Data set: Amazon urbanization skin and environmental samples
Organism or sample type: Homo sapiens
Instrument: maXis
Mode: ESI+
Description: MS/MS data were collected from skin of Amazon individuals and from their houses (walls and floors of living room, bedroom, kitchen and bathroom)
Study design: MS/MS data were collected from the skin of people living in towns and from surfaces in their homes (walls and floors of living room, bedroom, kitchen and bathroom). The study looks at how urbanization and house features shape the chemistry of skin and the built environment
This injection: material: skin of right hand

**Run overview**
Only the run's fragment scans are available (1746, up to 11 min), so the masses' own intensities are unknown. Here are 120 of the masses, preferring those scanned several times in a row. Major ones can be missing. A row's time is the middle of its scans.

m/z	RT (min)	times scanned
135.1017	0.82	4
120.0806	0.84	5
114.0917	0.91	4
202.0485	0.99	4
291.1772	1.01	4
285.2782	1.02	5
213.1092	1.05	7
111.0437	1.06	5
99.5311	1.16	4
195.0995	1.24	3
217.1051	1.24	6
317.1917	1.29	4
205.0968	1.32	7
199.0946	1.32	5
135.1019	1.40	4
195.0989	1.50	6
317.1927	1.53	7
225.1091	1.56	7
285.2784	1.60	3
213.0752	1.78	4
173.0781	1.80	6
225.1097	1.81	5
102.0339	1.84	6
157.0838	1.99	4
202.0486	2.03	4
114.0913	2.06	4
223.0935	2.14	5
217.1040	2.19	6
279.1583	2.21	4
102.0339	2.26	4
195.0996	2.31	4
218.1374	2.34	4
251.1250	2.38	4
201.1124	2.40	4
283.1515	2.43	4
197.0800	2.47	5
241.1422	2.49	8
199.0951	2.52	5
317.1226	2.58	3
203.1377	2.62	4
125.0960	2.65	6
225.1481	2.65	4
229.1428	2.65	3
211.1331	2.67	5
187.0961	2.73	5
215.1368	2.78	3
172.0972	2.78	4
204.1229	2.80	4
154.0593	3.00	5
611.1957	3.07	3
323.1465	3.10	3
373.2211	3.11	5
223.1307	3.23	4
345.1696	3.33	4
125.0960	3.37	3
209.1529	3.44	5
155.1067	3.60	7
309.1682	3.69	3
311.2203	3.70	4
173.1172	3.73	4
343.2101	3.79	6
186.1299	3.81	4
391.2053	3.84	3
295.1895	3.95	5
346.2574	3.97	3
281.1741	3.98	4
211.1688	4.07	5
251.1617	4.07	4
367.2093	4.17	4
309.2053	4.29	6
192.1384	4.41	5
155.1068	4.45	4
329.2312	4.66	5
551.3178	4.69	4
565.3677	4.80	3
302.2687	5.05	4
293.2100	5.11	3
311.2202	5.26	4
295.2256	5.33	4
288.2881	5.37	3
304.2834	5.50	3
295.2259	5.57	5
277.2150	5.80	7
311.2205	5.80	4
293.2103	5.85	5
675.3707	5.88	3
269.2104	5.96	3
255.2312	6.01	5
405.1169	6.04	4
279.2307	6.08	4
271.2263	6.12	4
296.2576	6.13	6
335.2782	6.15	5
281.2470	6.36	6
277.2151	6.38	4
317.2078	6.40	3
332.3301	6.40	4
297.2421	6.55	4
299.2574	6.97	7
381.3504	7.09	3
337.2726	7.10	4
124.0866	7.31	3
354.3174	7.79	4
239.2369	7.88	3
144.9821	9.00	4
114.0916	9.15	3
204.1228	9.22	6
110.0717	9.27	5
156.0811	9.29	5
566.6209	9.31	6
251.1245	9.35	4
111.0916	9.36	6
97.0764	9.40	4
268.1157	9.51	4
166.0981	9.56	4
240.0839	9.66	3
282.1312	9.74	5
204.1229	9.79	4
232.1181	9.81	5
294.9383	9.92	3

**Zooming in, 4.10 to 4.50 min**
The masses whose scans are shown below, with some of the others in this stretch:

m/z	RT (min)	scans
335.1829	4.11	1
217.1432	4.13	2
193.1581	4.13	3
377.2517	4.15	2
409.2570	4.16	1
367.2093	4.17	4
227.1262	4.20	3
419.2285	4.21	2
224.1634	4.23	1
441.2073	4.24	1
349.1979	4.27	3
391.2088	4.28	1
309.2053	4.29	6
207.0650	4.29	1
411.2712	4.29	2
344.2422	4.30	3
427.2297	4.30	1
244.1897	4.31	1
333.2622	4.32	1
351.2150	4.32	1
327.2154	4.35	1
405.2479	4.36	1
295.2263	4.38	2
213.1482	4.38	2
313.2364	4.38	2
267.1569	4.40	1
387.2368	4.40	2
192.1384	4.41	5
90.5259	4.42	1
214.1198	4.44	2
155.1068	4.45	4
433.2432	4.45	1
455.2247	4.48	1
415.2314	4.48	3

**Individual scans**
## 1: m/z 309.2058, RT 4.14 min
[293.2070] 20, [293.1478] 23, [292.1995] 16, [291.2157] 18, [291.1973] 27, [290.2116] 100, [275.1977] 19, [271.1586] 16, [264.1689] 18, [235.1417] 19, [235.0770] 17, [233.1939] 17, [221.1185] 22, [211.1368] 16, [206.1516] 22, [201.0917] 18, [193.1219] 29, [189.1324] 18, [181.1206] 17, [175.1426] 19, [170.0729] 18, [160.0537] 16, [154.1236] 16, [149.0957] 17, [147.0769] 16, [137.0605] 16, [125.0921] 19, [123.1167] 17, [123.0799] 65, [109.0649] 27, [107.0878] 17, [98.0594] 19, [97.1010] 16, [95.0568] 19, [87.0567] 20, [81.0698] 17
Tentative composition C18H29O4+.

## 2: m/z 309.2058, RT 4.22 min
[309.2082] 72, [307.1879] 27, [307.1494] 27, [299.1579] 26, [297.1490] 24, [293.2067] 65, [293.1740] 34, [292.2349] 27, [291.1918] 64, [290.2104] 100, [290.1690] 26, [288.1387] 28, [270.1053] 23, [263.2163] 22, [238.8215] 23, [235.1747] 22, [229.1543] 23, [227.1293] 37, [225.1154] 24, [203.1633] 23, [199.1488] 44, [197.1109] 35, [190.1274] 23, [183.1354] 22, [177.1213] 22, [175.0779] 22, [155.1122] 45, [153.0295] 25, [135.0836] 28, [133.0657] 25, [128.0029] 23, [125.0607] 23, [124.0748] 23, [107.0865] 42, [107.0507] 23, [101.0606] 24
Tentative composition C18H29O4+. A better scan would help confirm this.

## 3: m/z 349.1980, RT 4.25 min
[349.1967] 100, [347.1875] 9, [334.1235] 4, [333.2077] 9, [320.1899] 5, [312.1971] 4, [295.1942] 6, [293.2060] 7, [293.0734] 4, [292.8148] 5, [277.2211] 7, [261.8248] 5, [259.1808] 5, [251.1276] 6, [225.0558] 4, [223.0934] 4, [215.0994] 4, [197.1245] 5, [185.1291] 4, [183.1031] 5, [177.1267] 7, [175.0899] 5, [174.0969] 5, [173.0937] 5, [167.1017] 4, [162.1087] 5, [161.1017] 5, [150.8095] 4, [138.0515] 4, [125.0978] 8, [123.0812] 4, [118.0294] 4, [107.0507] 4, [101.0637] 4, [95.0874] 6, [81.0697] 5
Tentative composition C18H30NaO5+. The call may need more than this one scan.

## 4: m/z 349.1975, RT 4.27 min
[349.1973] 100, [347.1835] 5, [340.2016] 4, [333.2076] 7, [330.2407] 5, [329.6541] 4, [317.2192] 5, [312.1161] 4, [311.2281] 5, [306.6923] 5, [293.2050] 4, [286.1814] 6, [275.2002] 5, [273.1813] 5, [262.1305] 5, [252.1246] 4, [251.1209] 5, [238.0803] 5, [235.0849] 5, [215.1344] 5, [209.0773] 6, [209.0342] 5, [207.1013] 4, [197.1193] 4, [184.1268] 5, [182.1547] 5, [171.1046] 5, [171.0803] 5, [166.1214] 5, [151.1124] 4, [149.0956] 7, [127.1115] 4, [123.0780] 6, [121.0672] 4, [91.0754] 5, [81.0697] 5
Tentative composition C18H30NaO5+. The call may need more than this one scan.

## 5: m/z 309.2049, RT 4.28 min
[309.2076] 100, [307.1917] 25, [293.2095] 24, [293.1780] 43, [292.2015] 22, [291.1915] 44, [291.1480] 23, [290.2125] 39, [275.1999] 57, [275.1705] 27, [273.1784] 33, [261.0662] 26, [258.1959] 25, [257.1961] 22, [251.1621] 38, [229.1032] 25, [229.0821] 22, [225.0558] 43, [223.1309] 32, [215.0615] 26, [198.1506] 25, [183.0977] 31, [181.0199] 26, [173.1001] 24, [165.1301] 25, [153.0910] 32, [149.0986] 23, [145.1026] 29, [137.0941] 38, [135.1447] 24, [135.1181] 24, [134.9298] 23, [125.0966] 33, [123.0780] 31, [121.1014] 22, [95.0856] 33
Tentative composition C18H29O4+. A better scan would help confirm this.

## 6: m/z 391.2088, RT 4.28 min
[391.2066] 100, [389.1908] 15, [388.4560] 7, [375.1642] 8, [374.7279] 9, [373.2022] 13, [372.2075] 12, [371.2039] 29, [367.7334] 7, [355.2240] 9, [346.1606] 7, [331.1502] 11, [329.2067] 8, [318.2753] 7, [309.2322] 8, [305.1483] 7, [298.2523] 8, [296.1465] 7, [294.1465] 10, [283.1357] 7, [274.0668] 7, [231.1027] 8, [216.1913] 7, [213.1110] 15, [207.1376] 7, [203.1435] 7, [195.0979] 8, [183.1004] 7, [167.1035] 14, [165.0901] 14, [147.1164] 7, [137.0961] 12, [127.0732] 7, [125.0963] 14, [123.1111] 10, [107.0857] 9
Tentative composition C20H32NaO6+.

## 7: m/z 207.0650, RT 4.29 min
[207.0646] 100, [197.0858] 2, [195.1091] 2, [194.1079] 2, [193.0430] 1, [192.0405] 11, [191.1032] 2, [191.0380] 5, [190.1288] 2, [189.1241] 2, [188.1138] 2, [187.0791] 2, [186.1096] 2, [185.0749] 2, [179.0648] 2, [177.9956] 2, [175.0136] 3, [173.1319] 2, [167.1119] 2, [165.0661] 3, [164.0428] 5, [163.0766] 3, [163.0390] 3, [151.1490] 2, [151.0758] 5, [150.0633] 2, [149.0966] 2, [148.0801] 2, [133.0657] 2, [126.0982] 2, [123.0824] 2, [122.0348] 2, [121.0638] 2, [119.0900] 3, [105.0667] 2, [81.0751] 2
Likely formula C11H10O4 ([M+H]+, ion C11H11O4+).

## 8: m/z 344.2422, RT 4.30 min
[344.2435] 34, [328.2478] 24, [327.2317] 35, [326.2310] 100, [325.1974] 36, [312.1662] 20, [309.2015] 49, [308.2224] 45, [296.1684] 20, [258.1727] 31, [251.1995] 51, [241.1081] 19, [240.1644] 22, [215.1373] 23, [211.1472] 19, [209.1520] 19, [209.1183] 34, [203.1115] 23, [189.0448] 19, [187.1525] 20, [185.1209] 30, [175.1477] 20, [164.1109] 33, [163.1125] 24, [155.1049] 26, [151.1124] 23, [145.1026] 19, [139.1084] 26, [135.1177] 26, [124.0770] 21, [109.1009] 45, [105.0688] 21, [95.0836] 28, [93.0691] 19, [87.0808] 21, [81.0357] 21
Tentative composition C18H34NO5+.

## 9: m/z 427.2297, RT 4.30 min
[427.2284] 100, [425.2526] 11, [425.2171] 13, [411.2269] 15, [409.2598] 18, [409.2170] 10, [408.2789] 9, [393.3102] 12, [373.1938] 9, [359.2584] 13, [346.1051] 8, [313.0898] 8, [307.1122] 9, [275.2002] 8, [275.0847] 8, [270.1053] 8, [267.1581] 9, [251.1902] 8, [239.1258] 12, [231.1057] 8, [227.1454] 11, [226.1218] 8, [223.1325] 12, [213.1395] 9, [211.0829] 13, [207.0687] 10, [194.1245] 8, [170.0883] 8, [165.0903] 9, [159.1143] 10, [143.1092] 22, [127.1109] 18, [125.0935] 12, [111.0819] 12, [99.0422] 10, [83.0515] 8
Composition C20H36NaO8+; not identified further. Another ion of the same compound would help confirm this.

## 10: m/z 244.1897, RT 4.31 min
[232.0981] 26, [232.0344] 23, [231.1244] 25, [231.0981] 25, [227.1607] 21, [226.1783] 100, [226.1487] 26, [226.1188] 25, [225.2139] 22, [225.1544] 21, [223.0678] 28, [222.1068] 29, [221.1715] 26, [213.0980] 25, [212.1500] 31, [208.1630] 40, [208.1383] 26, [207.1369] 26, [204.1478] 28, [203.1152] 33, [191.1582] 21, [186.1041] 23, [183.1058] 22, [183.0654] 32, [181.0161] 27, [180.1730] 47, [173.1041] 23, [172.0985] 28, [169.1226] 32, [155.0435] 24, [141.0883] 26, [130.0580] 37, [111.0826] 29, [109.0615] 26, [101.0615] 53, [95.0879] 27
Tentative composition C13H26NO3+. Much of the strong signal is not assigned to this ion.

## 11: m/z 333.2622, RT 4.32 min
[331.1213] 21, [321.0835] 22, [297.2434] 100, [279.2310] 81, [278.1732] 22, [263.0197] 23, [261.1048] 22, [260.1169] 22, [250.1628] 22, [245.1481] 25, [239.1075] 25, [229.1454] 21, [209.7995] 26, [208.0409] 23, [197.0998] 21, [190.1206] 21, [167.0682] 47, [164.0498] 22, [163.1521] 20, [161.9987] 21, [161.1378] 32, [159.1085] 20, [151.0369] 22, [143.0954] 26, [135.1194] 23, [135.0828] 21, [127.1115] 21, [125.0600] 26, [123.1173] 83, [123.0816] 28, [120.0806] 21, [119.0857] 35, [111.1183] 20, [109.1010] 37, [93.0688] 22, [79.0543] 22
Precursor loses 3 H2O to 279.2310. Small ions: 123.1173 C9H15+, 120.0806 C8H10N+, 119.0857 C9H11+, 109.1010 C8H13+, 79.0543 C6H7+. Tentative formulas, best first: C18H37O5+, score 0.25.

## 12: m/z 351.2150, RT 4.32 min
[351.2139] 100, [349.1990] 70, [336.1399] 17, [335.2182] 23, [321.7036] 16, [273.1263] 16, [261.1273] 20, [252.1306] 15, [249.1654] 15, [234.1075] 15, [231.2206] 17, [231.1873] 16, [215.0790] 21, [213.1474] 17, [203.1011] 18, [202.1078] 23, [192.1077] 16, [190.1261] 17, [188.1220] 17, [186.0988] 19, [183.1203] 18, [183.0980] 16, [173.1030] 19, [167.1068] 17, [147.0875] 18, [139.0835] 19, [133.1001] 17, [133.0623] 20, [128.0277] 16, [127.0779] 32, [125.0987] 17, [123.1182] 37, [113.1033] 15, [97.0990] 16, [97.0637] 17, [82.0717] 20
Tentative composition C18H32NaO5+. The call may need more than this one scan.

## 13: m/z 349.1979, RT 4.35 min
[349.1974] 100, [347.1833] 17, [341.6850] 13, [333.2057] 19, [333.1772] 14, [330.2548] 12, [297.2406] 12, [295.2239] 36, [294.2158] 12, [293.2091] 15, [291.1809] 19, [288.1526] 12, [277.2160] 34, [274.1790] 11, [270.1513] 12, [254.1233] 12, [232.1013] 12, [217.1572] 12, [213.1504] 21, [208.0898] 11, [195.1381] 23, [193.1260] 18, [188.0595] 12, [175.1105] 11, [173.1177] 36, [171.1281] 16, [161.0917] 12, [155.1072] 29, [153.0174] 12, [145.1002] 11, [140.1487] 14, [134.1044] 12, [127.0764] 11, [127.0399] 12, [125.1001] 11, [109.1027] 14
Tentative composition C18H30NaO5+. Another ion of the same compound would help confirm this.

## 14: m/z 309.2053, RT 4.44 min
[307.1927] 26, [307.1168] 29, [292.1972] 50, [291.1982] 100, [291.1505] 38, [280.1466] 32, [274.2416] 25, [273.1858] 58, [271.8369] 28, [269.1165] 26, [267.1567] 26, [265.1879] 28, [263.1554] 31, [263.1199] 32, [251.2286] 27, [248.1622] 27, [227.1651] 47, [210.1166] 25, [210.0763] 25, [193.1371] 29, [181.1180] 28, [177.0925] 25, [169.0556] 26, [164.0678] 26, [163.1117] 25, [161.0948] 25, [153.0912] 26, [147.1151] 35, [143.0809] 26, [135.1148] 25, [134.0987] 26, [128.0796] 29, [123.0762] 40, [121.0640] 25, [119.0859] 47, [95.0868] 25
Precursor loses C3H6 to 267.1567. Small ions: 119.0859 C9H11+.

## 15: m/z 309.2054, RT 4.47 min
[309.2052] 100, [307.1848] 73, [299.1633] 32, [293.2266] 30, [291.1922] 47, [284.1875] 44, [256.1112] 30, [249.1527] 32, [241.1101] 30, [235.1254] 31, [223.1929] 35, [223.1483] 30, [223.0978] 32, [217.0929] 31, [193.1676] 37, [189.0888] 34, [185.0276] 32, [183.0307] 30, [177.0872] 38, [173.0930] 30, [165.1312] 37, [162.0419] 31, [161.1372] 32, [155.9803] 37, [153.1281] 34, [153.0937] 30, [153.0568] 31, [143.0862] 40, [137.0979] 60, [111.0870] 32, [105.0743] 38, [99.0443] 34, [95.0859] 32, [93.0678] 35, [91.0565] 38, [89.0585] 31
Tentative composition C18H29O4+. A better scan would help confirm this. Much of the strong signal is not assigned to this ion.

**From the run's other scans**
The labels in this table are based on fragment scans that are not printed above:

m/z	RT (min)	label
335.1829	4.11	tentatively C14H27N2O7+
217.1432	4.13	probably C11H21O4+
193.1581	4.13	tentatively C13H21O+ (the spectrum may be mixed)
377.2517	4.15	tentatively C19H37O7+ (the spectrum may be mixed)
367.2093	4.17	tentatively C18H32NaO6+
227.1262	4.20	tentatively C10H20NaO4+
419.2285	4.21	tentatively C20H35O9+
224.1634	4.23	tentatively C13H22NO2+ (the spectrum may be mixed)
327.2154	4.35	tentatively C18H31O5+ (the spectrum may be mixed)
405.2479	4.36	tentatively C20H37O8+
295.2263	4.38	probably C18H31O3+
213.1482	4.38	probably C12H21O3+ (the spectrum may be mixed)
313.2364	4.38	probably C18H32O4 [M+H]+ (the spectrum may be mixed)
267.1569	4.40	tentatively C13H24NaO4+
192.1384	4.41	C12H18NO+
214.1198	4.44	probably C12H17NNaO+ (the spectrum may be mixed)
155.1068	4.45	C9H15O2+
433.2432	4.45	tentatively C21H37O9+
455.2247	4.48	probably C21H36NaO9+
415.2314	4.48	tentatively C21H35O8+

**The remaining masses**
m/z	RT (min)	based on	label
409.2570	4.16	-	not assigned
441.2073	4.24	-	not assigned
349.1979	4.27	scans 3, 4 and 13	tentatively C18H30NaO5+
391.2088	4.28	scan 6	tentatively C20H32NaO6+
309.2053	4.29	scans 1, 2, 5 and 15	tentatively C18H29O4+
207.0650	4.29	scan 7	probably C11H10O4 [M+H]+
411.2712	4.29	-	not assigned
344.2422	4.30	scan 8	tentatively C18H34NO5+
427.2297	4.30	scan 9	probably C20H36NaO8+
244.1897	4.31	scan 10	tentatively C13H26NO3+ (the spectrum may be mixed)
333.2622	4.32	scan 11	not assigned
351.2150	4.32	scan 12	tentatively C18H32NaO5+
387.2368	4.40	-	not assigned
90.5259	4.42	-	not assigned